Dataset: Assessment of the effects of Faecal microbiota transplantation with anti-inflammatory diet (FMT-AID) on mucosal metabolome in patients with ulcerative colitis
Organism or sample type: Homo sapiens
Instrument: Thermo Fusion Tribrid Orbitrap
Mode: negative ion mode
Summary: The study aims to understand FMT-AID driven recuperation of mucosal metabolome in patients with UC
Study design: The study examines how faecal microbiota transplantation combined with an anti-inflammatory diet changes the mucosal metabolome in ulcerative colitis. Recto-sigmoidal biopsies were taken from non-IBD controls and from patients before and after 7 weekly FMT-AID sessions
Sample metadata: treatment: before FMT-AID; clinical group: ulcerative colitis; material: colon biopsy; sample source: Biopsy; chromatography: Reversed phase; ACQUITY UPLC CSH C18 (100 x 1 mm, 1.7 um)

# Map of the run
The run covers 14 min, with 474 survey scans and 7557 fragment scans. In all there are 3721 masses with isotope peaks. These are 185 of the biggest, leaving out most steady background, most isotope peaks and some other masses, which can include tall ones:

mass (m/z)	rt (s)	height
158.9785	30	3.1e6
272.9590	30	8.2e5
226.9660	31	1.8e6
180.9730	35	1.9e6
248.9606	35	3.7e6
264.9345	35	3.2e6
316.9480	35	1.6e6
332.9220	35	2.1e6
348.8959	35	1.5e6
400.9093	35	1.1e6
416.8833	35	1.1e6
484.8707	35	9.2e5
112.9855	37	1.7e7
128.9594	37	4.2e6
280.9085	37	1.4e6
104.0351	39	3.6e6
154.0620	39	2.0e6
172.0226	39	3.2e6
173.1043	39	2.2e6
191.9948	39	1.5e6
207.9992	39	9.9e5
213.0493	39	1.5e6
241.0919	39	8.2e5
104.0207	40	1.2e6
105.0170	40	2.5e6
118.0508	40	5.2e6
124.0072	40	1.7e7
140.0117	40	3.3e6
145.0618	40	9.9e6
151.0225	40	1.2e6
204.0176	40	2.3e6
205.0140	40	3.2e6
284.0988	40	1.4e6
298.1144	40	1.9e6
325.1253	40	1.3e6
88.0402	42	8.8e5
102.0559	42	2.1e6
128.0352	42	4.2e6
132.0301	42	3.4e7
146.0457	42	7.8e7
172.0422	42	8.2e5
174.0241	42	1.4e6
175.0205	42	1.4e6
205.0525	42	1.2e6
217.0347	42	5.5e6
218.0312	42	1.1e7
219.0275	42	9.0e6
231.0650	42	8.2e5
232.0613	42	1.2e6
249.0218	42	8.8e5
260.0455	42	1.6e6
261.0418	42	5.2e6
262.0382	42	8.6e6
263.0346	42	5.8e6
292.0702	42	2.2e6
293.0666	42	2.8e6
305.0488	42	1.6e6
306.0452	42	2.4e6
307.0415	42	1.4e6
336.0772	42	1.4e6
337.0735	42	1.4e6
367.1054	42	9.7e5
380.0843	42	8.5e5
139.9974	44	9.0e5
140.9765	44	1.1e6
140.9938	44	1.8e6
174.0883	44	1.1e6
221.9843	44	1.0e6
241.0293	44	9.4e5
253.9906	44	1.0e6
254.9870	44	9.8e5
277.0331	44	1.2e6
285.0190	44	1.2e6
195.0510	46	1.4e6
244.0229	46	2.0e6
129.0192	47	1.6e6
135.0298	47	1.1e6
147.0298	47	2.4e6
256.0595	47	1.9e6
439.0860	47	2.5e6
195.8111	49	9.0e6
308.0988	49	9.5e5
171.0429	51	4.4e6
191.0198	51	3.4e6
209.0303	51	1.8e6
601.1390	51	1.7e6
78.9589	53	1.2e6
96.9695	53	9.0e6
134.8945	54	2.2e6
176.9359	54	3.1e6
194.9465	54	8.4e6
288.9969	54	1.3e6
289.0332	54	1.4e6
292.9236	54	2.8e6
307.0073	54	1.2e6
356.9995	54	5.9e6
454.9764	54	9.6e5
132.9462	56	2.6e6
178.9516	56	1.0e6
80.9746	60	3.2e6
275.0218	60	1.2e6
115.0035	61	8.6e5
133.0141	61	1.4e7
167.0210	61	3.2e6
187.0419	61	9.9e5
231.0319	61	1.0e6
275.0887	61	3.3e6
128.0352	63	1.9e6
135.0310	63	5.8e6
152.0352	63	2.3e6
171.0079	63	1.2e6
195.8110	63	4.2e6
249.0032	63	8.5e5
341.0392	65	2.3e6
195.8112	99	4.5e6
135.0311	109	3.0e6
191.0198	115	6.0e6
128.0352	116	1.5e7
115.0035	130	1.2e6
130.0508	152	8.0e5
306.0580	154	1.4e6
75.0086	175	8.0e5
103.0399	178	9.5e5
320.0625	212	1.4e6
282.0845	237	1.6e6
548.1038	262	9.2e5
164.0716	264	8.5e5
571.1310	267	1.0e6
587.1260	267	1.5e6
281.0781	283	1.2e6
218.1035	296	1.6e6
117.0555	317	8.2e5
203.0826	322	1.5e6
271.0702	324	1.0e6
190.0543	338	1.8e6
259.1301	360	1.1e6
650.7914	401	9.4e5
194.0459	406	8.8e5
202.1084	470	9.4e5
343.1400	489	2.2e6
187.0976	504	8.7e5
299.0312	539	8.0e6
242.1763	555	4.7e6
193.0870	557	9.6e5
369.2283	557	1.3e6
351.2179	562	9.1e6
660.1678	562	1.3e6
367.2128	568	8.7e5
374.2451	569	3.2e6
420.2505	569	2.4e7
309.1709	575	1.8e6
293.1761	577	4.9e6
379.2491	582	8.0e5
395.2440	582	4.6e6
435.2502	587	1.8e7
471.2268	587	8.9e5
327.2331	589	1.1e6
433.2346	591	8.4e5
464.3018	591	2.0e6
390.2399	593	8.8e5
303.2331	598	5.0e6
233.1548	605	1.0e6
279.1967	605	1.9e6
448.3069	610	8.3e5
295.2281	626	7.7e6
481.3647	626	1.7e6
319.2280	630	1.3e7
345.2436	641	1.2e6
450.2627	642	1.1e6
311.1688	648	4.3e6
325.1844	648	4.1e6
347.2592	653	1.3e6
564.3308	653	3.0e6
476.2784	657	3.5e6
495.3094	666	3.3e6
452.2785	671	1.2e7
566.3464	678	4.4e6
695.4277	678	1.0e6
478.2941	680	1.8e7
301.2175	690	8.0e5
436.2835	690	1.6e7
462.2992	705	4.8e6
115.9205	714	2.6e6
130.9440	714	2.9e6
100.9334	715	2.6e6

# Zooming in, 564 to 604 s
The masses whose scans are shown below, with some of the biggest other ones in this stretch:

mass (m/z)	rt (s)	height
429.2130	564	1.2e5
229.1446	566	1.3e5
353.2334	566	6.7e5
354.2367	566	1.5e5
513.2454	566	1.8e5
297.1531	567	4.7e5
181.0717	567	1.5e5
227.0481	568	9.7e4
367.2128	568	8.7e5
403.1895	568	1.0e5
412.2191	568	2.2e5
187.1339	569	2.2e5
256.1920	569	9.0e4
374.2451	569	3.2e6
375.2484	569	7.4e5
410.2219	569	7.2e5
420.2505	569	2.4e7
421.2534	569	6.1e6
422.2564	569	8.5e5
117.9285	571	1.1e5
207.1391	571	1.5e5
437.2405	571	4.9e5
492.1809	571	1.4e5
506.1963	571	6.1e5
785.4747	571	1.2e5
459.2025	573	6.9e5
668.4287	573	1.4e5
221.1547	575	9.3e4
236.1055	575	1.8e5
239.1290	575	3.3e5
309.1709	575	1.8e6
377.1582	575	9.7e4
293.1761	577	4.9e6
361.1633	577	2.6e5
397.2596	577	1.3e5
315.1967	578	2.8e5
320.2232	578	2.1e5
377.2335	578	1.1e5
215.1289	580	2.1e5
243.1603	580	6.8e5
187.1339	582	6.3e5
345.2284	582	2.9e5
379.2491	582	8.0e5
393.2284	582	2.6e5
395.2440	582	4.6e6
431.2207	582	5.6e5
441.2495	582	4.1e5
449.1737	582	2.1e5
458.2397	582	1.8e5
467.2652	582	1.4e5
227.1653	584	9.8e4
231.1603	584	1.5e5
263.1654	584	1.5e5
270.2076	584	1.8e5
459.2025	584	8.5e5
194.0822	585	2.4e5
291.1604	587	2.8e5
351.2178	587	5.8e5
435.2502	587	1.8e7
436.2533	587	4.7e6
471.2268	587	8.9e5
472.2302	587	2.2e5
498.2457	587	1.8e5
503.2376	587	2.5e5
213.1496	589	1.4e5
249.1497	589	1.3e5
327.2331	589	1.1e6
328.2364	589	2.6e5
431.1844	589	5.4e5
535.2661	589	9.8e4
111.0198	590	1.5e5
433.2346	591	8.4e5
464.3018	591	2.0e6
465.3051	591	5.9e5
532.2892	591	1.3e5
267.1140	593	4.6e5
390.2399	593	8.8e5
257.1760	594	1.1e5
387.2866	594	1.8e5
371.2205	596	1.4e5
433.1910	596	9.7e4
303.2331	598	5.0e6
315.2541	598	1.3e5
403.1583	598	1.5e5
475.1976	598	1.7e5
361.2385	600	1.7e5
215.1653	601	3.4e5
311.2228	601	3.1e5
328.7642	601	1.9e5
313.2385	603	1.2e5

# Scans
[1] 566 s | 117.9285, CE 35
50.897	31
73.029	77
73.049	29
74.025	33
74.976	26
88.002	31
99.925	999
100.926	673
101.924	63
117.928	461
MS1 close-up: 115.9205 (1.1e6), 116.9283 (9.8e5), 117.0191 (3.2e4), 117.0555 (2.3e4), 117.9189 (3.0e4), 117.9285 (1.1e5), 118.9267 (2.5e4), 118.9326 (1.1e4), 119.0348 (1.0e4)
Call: Reads as inorganic or metal-containing ion.

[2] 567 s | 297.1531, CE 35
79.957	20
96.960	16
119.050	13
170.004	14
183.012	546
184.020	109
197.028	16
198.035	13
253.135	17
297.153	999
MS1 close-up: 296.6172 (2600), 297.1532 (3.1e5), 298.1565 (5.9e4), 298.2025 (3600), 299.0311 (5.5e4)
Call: C16H25O3S-; most likely C16H26O3S as [M-H]-. No structure assigned.
Peak formulas, by exact mass: 183.012 = C8H7O3S-; 184.020 = C8H8O3S-•; 297.153 = C16H25O3S- precursor
Possible structures for C16H26O3S [M-H]- (probability): 4-decan-3-ylbenzenesulfonic acid, CCCCCCCC(CC)c1ccc(S(=O)(=O)O)cc1 (0.19); 4-decan-2-ylbenzenesulfonic acid, CCCCCCCCC(C)c1ccc(S(=O)(=O)O)cc1 (0.07); 4-decylbenzenesulfonic acid, CCCCCCCCCCc1ccc(S(=O)(=O)O)cc1 (0.05); 4-decan-5-ylbenzenesulfonic acid, CCCCCC(CCCC)c1ccc(S(=O)(=O)O)cc1 (0.04); C10-LAS, CCCCCCC(CCC)c1ccc(S(=O)(=O)O)cc1 (0.04); none of these (0.61)

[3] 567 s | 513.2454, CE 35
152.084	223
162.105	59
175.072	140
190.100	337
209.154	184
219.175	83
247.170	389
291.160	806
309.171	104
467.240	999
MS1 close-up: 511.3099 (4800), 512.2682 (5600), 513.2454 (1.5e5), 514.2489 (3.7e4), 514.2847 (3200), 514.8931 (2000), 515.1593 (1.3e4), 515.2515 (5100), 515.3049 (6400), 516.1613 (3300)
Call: Best ion formula, uncertain: C24H37N2O10-.
Peak formulas, by exact mass: 152.084 = C9H12O2-•; 175.072 = C6H11N2O4-; 190.100 = C12H14O2-•; 209.154 = C13H21O2-; 219.175 = C15H23O-; 247.170 = C16H23O2-; 291.160 = C17H23O4-; 467.240 = C23H35N2O8- loss of CH2O2

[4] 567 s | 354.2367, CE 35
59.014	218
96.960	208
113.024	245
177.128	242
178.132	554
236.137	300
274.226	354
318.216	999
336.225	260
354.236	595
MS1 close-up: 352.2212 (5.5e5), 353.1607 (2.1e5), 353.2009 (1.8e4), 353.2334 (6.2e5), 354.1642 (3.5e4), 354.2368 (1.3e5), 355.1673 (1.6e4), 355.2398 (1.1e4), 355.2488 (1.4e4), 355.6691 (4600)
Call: Ion formula C20H33O5-; adduct and structure open. The selected precursor is its M+1 isotope peak.

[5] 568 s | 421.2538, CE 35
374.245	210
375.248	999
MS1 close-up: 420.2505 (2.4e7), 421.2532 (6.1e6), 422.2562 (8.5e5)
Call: Ion formula C22H34N3O5-; adduct and structure open. The selected precursor is its M+1 isotope peak.

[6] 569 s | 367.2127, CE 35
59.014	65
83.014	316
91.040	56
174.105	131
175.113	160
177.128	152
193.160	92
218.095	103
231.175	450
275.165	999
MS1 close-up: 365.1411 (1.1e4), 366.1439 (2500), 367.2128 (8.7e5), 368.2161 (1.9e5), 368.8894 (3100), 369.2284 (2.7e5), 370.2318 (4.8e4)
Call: C20H31O6-; most likely C20H32O6 as [M-H]-. No structure assigned. Class: Prenol lipids.
Peak formulas, by exact mass: 59.014 = C2H3O2-; 83.014 = C4H3O2-; 91.040 = C3H7O3-; 174.105 = C12H14O-•; 175.113 = C12H15O-; 177.128 = C12H17O-; 193.160 = C13H21O-; 218.095 = C13H14O3-•; 231.175 = C16H23O-; 275.165 = C17H23O3- loss of C3H8O3

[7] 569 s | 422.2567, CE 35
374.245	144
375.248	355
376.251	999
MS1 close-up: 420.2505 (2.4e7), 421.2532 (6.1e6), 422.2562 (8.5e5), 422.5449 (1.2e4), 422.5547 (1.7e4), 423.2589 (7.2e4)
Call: Best ion formula, uncertain: C22H34N3O5-. The selected precursor is its M+2 isotope peak.

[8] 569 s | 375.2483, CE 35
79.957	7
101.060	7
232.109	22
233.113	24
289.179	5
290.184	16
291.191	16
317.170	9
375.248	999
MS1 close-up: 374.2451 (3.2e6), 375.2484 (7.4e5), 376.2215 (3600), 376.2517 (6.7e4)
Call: Best ion formula, uncertain: C21H32N3O3-. The selected precursor is its M+1 isotope peak.

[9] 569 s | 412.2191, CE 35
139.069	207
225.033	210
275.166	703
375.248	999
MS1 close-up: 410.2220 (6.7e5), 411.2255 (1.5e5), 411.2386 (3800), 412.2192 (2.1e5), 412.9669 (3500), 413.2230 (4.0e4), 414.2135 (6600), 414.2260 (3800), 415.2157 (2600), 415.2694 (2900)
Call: Best ion formula, uncertain: C21H33ClN3O3-. The selected precursor is its M+2 isotope peak.

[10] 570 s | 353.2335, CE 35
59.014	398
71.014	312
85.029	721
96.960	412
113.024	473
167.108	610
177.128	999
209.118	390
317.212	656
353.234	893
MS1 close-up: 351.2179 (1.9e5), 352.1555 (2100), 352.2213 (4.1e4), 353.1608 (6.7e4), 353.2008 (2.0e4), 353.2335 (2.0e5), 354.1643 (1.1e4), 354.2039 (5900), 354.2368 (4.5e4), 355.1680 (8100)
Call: A weak lead: FA 20:3;O3, C20H34O5, [M-H]-.
Peak formulas, by exact mass: 59.014 = C2H3O2-; 71.014 = C3H3O2-; 85.029 = C4H5O2-; 113.024 = C5H5O3-; 167.108 = C10H15O2-; 177.128 = C12H17O-; 209.118 = C12H17O3-; 317.212 = C20H29O3- loss of 2 H2O; 353.234 = C20H33O5- precursor

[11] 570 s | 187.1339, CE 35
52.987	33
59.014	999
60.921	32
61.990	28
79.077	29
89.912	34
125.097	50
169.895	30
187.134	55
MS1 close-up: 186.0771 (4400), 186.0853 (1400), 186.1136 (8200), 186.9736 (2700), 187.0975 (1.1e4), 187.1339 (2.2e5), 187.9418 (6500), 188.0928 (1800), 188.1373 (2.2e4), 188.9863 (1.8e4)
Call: Ion formula C10H19O3-; adduct and structure open.
Peak formulas, by exact mass: 59.014 = C2H3O2-; 125.097 = C8H13O- loss of C2H6O2; 187.134 = C10H19O3- precursor

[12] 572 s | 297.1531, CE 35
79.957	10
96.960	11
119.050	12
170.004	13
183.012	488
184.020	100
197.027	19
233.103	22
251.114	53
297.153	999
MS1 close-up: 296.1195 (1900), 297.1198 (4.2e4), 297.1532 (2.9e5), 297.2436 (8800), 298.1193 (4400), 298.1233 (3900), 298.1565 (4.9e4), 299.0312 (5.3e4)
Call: C16H25O3S-; most likely C16H26O3S as [M-H]-. No structure assigned.
Peak formulas, by exact mass: 183.012 = C8H7O3S-; 184.020 = C8H8O3S-•; 297.153 = C16H25O3S- precursor
Possible structures for C16H26O3S [M-H]- (probability): 4-decan-3-ylbenzenesulfonic acid, CCCCCCCC(CC)c1ccc(S(=O)(=O)O)cc1 (0.07); 4-decan-2-ylbenzenesulfonic acid, CCCCCCCCC(C)c1ccc(S(=O)(=O)O)cc1 (0.06); 4-decylbenzenesulfonic acid, CCCCCCCCCCc1ccc(S(=O)(=O)O)cc1 (0.04); none of these (0.83)

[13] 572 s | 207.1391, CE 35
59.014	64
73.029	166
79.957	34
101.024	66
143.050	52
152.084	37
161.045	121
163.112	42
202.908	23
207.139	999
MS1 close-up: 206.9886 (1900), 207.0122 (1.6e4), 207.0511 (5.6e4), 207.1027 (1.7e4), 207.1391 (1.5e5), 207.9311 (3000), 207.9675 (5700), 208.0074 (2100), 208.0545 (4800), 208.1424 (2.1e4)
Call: C13H19O2-; most likely C13H20O2 as [M-H]-. No structure assigned.

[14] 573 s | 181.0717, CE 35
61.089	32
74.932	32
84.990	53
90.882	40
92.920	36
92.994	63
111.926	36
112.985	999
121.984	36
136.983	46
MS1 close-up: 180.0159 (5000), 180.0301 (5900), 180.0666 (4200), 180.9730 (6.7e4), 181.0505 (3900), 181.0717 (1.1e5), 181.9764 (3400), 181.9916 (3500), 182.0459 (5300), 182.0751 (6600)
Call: Best ion formula, uncertain: C6H13O6-. Some main peaks are unassigned, so the spectrum may be mixed.

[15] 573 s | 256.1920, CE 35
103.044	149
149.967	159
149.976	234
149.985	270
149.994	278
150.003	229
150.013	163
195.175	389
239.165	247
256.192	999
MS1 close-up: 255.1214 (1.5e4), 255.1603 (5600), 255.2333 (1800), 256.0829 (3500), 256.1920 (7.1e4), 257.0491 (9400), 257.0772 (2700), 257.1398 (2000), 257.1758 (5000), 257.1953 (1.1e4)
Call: Ion formula C14H26NO3-; adduct and structure open. Some main peaks are unassigned, so the spectrum may be mixed.

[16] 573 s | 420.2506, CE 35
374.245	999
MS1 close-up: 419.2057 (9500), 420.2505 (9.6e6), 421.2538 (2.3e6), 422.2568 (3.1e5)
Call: Ion formula C22H34N3O5-; adduct and structure open.
Peak formulas, by exact mass: 374.245 = C21H32N3O3- loss of CH2O2

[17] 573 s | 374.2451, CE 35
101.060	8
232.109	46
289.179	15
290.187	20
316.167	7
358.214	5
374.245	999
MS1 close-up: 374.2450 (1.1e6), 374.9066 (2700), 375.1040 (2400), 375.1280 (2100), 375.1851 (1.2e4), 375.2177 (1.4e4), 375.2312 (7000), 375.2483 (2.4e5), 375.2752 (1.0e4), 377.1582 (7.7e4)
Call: Appears at about the same time as scan 16, and the two masses fit one molecule, C21H33N3O3, as [M+HCOO]- there and [M-H]- here. So this ion is probably C21H32N3O3-.
Peak formulas, by exact mass: 101.060 = C5H9O2-; 232.109 = C12H14N3O2-; 289.179 = C16H23N3O2-•; 290.187 = C16H24N3O2- loss of C5H8O; 316.167 = C17H22N3O3- loss of C4H10; 374.245 = C21H32N3O3- precursor

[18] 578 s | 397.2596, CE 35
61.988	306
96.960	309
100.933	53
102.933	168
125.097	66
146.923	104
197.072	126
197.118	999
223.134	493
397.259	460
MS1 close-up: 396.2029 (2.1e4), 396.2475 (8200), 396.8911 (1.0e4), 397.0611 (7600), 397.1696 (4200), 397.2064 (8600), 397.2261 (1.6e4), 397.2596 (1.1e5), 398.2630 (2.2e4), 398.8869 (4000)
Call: Ion formula C22H37O6-; adduct and structure open. Class: Fatty Acyls.
Peak formulas, by exact mass: 125.097 = C8H13O-; 197.118 = C11H17O3-; 223.134 = C13H19O3-; 397.259 = C22H37O6- precursor

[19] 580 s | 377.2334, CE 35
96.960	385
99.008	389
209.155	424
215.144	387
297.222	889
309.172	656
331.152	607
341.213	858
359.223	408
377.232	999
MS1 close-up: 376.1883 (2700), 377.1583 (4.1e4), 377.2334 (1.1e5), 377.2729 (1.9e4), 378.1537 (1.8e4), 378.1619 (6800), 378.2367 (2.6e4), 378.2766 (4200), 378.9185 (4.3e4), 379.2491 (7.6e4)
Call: C22H33O5-; most likely C22H34O5 as [M-H]-. No structure assigned. Class: Fatty Acyls.
Peak formulas, by exact mass: 99.008 = C4H3O3-; 209.155 = C13H21O2-; 215.144 = C15H19O-; 297.222 = C21H29O- loss of CH4O4; 359.223 = C22H31O4- loss of H2O; 377.232 = C22H33O5- precursor
Possible structures for C22H34O5 [M-H]- (probability): C=CC(O)(CC=CC1C(O)CC(=O)C1CC=CCCCC(=O)O)CCCC (0.04); 8-iso-16-cyclohexyl-tetranor Prostaglandin E2, O=C(O)CCCC=CCC1C(=O)CC(O)C1C=CC(O)CC1CCCCC1 (0.03); CCCCCC(O)C=CC1C2CC3OCC(=CCCCCC(=O)O)C1C3O2 (0.03); CCCCCC(O)C=CC12CC3OC(CC3O1)C2CC=CCCCC(=O)O (0.03); none of these (0.87)

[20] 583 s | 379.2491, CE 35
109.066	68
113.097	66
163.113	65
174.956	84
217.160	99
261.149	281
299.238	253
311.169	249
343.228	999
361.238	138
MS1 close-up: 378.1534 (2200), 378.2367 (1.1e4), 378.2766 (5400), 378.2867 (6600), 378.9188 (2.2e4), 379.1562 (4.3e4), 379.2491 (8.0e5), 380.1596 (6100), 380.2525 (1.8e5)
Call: [M-H]- of C22H36O5. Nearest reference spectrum 1a,1b-dihomo-PGE2 (LMFA03010155), CCCCCC(O)C=CC1C(O)CC(=O)C1CC=CCCCCCC(=O)O; the fit is partial, so an isomer is as likely. Class: Lipids and lipid-like molecules / Fatty Acyls.
Peak formulas, by exact mass: 109.066 = C7H9O-; 113.097 = C7H13O-; 163.113 = C11H15O-; 217.160 = C15H21O-; 261.149 = C16H21O3-; 299.238 = C21H31O- loss of CH4O4; 343.228 = C22H31O3- loss of 2 H2O; 361.238 = C22H33O4- loss of H2O

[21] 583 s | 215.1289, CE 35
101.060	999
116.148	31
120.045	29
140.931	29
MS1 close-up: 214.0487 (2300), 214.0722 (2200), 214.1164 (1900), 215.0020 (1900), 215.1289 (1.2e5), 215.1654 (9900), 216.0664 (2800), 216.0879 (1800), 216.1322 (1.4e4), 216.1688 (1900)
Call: Ion formula C11H19O4-; adduct and structure open.
Peak formulas, by exact mass: 101.060 = C5H9O2-

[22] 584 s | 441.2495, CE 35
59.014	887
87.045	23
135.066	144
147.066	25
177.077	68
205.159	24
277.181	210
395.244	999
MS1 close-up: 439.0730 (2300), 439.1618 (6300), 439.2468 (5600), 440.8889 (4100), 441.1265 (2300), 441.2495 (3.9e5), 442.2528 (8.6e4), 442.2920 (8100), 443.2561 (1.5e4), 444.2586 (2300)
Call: Ion formula C23H37O8-; adduct and structure open.
Peak formulas, by exact mass: 59.014 = C2H3O2-; 135.066 = C5H11O4-; 177.077 = C7H13O5-; 277.181 = C17H25O3-; 395.244 = C22H35O6- loss of CH2O2

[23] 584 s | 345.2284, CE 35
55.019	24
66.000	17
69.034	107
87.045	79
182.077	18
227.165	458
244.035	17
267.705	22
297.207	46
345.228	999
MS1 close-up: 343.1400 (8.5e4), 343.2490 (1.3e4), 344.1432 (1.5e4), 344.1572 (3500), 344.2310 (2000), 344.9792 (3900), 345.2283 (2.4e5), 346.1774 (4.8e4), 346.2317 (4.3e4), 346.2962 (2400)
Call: C18H33O6-; most likely C18H34O6 as [M-H]-. No structure assigned.
Peak formulas, by exact mass: 55.019 = C3H3O-; 69.034 = C4H5O-; 87.045 = C4H7O2-; 227.165 = C13H23O3-; 297.207 = C17H29O4- loss of CH4O2; 345.228 = C18H33O6- precursor
Possible structures for C18H34O6 [M-H]- (probability): OCC1COC(CCCCCCCCC2OCC(CO)CO2)OC1 (0.15); none of these (0.85)

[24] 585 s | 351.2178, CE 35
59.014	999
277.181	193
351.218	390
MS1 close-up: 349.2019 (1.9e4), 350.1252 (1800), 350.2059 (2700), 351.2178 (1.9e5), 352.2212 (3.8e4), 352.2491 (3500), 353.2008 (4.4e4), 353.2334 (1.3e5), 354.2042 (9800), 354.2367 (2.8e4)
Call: Ion formula C20H31O5-; adduct and structure open.
Peak formulas, by exact mass: 59.014 = C2H3O2-; 277.181 = C17H25O3- loss of C3H6O2; 351.218 = C20H31O5- precursor

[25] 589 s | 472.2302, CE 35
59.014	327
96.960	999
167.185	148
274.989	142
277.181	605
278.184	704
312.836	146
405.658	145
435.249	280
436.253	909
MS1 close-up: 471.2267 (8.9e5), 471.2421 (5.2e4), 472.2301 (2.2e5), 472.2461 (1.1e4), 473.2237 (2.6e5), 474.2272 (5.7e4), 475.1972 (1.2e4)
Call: Ion formula C23H36ClN2O6-; adduct and structure open. The selected precursor is its M+1 isotope peak.

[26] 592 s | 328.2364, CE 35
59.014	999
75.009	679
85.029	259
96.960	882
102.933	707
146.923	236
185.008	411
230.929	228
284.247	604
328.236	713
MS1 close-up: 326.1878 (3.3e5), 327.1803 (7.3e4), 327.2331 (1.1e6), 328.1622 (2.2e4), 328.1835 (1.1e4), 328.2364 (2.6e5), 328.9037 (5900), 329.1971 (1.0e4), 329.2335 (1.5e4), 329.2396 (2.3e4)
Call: Ion formula C22H31O2-; adduct and structure open. The selected precursor is its M+1 isotope peak.

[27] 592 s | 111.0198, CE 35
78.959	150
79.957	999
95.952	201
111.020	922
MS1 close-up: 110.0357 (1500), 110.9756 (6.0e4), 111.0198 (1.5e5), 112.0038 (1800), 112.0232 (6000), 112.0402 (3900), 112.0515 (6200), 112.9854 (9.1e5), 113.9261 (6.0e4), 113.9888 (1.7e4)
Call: Reads as inorganic or metal-containing ion.

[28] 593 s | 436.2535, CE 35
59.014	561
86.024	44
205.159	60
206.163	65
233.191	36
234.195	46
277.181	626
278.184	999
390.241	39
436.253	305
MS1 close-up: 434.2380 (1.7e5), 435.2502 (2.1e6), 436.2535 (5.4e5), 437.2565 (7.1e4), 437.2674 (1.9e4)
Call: C23H35N2O6-; most likely C23H36N2O6 as [M-H]-. No structure assigned. The selected precursor is its M+1 isotope peak.

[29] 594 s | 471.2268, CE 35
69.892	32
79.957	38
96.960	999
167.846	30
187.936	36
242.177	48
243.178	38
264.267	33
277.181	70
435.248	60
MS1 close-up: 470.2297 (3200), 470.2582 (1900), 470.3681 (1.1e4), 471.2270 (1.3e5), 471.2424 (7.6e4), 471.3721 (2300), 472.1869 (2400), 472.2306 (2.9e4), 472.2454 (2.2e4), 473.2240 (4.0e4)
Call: Ion formula C23H36ClN2O6-; adduct and structure open. This scan alone may not settle the call.

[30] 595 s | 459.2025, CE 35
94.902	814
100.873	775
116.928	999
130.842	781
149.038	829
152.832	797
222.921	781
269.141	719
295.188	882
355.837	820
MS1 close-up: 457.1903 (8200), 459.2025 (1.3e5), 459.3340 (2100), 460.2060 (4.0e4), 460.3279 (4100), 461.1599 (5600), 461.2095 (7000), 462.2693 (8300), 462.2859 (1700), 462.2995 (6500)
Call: Best ion formula, uncertain: C25H31O8-. This scan alone may not settle the call. Some main peaks are unassigned, so the spectrum may be mixed.

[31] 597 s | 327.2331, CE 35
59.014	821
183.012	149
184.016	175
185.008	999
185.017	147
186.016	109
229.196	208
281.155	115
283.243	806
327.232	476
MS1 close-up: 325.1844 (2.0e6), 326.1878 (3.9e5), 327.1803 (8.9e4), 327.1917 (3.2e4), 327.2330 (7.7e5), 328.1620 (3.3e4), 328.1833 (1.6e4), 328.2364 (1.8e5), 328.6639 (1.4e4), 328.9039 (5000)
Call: Ion formula C22H31O2-; adduct and structure open. Class: Fatty Acyls.
Peak formulas, by exact mass: 59.014 = C2H3O2-; 229.196 = C17H25- loss of C5H6O2; 283.243 = C21H31- loss of CO2; 327.232 = C22H31O2- precursor

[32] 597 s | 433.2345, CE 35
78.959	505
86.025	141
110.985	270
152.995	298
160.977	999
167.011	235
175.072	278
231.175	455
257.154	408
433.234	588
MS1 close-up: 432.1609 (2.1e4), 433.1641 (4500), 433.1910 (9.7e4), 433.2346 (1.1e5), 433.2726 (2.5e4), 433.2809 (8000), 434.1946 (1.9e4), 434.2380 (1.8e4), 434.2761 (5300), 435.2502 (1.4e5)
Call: Best ion formula, uncertain: C23H33N2O6-. This scan alone may not settle the call. The spectrum may be mixed.

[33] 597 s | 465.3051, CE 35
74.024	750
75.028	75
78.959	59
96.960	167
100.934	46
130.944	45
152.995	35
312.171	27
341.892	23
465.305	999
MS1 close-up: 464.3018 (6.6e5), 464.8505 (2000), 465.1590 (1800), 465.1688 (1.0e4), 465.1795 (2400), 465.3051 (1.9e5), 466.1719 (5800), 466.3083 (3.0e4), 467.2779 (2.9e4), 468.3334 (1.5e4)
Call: Likely glycocholic acid, CC(CCC(=O)NCC(=O)O)C1CCC2C3C(O)CC4CC(O)CCC4(C)C3CC(O)C12C or a close isomer (C26H43NO6, [M-H]-). Class: Steroids and steroid derivatives. The selected precursor is its M+1 isotope peak.

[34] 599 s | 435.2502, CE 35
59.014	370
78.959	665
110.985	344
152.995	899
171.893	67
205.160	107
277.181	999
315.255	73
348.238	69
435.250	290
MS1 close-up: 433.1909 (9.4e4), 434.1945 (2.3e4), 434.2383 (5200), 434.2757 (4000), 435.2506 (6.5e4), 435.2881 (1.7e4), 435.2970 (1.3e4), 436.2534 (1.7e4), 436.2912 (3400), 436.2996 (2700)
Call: Appears at about the same time as scan 29, and the two masses fit one molecule, C23H36N2O6, as [M+Cl]- there and [M-H]- here. That would make the ion C23H35N2O6-.

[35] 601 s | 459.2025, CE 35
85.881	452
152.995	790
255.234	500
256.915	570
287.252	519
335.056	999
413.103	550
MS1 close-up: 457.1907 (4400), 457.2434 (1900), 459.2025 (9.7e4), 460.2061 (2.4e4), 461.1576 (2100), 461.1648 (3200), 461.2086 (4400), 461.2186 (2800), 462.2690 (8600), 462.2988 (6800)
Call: Best ion formula, uncertain: C25H31O8-. Some main peaks are unassigned, so the spectrum may be mixed.

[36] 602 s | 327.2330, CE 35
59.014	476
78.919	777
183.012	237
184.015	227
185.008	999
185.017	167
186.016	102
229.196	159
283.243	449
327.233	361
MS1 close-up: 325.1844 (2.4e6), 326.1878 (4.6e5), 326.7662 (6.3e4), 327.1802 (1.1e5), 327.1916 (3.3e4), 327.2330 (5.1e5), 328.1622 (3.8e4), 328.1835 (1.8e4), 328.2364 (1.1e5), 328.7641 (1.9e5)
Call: Ion formula C22H31O2-; adduct and structure open.

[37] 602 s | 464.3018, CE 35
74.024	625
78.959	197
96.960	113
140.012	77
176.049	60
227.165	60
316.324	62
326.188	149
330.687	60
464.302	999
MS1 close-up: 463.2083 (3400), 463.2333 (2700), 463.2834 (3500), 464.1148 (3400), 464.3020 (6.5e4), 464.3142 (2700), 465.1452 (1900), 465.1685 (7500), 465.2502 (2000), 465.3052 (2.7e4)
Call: Likely glycocholic acid, CC(CCC(=O)NCC(=O)O)C1CCC2C3C(O)CC4CC(O)CCC4(C)C3CC(O)C12C or a close isomer (C26H43NO6, [M-H]-). This scan alone may not settle the call.
Peak formulas, by exact mass: 74.024 = C2H4NO2-; 140.012 = C6H4O4-•; 227.165 = C13H23O3-; 464.302 = C26H42NO6- precursor
Possible structures for C26H43NO6 [M-H]- (probability): glycohyocholic acid, CC(CCC(=O)NCC(=O)O)C1CCC2C3C(O)C(O)C4CC(O)CCC4(C)C3CCC12C (0.14); glycocholic acid, CC(CCC(=O)NCC(=O)O)C1CCC2C3C(O)CC4CC(O)CCC4(C)C3CC(O)C12C (0.14); CC(CCC(=O)NCC(=O)O)C1CCC2C3(O)CCC4CC(O)CCC4(C)C3CC(O)C12C (0.03); none of these (0.69)

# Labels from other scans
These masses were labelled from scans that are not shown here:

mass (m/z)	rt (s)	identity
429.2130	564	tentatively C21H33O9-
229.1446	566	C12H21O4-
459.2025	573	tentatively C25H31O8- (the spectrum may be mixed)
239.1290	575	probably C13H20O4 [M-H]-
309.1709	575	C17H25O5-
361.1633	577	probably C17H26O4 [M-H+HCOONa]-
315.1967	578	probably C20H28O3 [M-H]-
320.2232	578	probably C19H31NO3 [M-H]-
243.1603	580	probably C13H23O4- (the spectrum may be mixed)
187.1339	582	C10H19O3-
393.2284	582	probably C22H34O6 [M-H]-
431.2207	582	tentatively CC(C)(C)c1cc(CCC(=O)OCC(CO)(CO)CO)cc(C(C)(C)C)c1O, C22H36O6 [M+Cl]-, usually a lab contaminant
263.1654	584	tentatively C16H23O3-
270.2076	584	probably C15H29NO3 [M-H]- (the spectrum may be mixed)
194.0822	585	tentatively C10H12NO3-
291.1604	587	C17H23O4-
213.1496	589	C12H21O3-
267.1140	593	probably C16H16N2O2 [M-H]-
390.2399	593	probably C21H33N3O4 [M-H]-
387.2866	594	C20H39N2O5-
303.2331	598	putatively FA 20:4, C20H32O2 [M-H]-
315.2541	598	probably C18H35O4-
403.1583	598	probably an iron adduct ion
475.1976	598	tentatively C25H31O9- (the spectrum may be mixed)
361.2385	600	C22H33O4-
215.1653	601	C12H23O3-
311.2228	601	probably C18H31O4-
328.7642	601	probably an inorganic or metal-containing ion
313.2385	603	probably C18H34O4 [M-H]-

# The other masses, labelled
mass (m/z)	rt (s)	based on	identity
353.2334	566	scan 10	tentatively FA 20:3;O3, C20H34O5 [M-H]-
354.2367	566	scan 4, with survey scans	probably an isotope peak of 353.2334
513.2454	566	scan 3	tentatively C24H37N2O10-
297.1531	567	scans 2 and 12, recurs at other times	probably C16H26O3S [M-H]- (perhaps background, or a peak's tail)
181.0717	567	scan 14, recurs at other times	tentatively C6H13O6- (the spectrum may be mixed) (perhaps background, or a peak's tail)
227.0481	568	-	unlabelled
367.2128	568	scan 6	probably C20H32O6 [M-H]-
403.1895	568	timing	probably [M+Cl]- of the molecule that gives 367.2128 (C20H32O6)
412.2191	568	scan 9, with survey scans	probably an isotope peak of 410.2219
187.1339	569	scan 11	C10H19O3-
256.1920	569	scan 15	probably C14H26NO3- (the spectrum may be mixed)
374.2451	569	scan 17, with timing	probably [M-H]- of the molecule that gives 420.2505 (C21H33N3O3)
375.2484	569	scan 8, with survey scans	probably an isotope peak of 374.2451
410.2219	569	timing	probably [M+Cl]- of the molecule that gives 420.2505 (C21H33N3O3)
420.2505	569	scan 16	C22H34N3O5-, which with 374.2451, 410.2219 and 437.2405 fits [M+HCOO]- of C21H33N3O3
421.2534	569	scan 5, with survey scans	probably an isotope peak of 420.2505
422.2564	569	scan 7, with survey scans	probably an isotope peak of 420.2505
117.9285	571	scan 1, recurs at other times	probably an inorganic or metal-containing ion (perhaps background, or a peak's tail)
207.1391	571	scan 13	probably C13H20O2 [M-H]-
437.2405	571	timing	probably [M+NO3]- of the molecule that gives 420.2505 (C21H33N3O3)
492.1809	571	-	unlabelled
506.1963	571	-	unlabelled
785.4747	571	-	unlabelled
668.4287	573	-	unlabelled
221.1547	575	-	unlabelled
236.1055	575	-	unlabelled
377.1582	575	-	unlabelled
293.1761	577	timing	probably [M-H]- of the molecule that gives 361.1633 (C17H26O4)
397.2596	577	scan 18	C22H37O6-
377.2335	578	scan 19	probably C22H34O5 [M-H]-
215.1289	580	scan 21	C11H19O4-
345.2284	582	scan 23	probably C18H34O6 [M-H]-
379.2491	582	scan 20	tentatively 1a,1b-dihomo-PGE2 (LMFA03010155) or an isomer, C22H36O5 [M-H]-
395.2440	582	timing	probably [M-H]- of the molecule that gives 431.2207 (C22H36O6), usually a lab contaminant
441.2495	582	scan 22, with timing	probably [M+HCOO]- of the molecule that gives 431.2207 (C22H36O6), usually a lab contaminant
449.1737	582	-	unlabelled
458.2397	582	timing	probably [M+NO3]- of the molecule that gives 431.2207 (C22H36O6), usually a lab contaminant
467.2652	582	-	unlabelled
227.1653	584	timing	probably an in-source fragment of the molecule that gives 345.2284 (C18H34O6)
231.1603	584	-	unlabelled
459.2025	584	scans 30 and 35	tentatively C25H31O8- (the spectrum may be mixed)
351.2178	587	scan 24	C20H31O5-
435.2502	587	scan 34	probably C23H35N2O6-, which with 471.2268, 498.2457 and 503.2376 fits [M-H]- of C23H36N2O6
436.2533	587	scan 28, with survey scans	probably an isotope peak of 435.2502
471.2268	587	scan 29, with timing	probably [M+Cl]- of the molecule that gives 435.2502 (C23H36N2O6)
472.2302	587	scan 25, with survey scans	probably an isotope peak of 471.2268
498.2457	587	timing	probably [M+NO3]- of the molecule that gives 435.2502 (C23H36N2O6)
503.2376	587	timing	probably [M-H+HCOONa]- of the molecule that gives 435.2502 (C23H36N2O6)
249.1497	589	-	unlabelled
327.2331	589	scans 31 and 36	C22H31O2-
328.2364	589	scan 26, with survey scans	probably an isotope peak of 327.2331
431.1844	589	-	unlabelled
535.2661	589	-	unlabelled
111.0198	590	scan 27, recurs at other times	probably an inorganic or metal-containing ion (perhaps background, or a peak's tail)
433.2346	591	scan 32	tentatively C23H33N2O6- (the spectrum may be mixed)
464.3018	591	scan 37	likely glycocholic acid or an isomer, C26H43NO6 [M-H]-
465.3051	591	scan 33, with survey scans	probably an isotope peak of 464.3018
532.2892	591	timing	probably [M-H+HCOONa]- of the molecule that gives 464.3018 (likely glycocholic acid or an isomer)
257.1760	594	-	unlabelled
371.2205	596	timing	probably [M-H+HCOONa]- of the molecule that gives 303.2331 (putatively FA 20:4)
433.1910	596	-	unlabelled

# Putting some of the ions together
- At 568 s, 2 masses probably come from one molecule, C20H32O6: 367.2128 [M-H]- and 403.1895 [M+Cl]-.
- At 569 s, 4 masses probably come from one molecule, C21H33N3O3: 420.2505 [M+HCOO]-, 374.2451 [M-H]-, 410.2219 [M+Cl]- and 437.2405 [M+NO3]-.
- At 577 s, 2 masses probably come from one molecule, C17H26O4: 361.1633 [M-H+HCOONa]- and 293.1761 [M-H]-.
- At 582 s, 4 masses probably come from one molecule, tentatively CC(C)(C)c1cc(CCC(=O)OCC(CO)(CO)CO)cc(C(C)(C)C)c1O (C22H36O6), usually a lab contaminant: 431.2207 [M+Cl]-, 395.2440 [M-H]-, 441.2495 [M+HCOO]- and 458.2397 [M+NO3]-.
- At 582 s, 2 masses probably come from one molecule, C18H34O6: 345.2284 [M-H]- and 227.1653 fragment.
- At 587 s, 4 masses probably come from one molecule, C23H36N2O6: 435.2502 [M-H]-, 471.2268 [M+Cl]-, 498.2457 [M+NO3]- and 503.2376 [M-H+HCOONa]-.
- At 591 s, 2 masses probably come from one molecule, likely glycocholic acid or an isomer (C26H43NO6): 464.3018 [M-H]- and 532.2892 [M-H+HCOONa]-.
- At 598 s, 2 masses probably come from one molecule, putatively FA 20:4 (C20H32O2): 303.2331 [M-H]- and 371.2205 [M-H+HCOONa]-.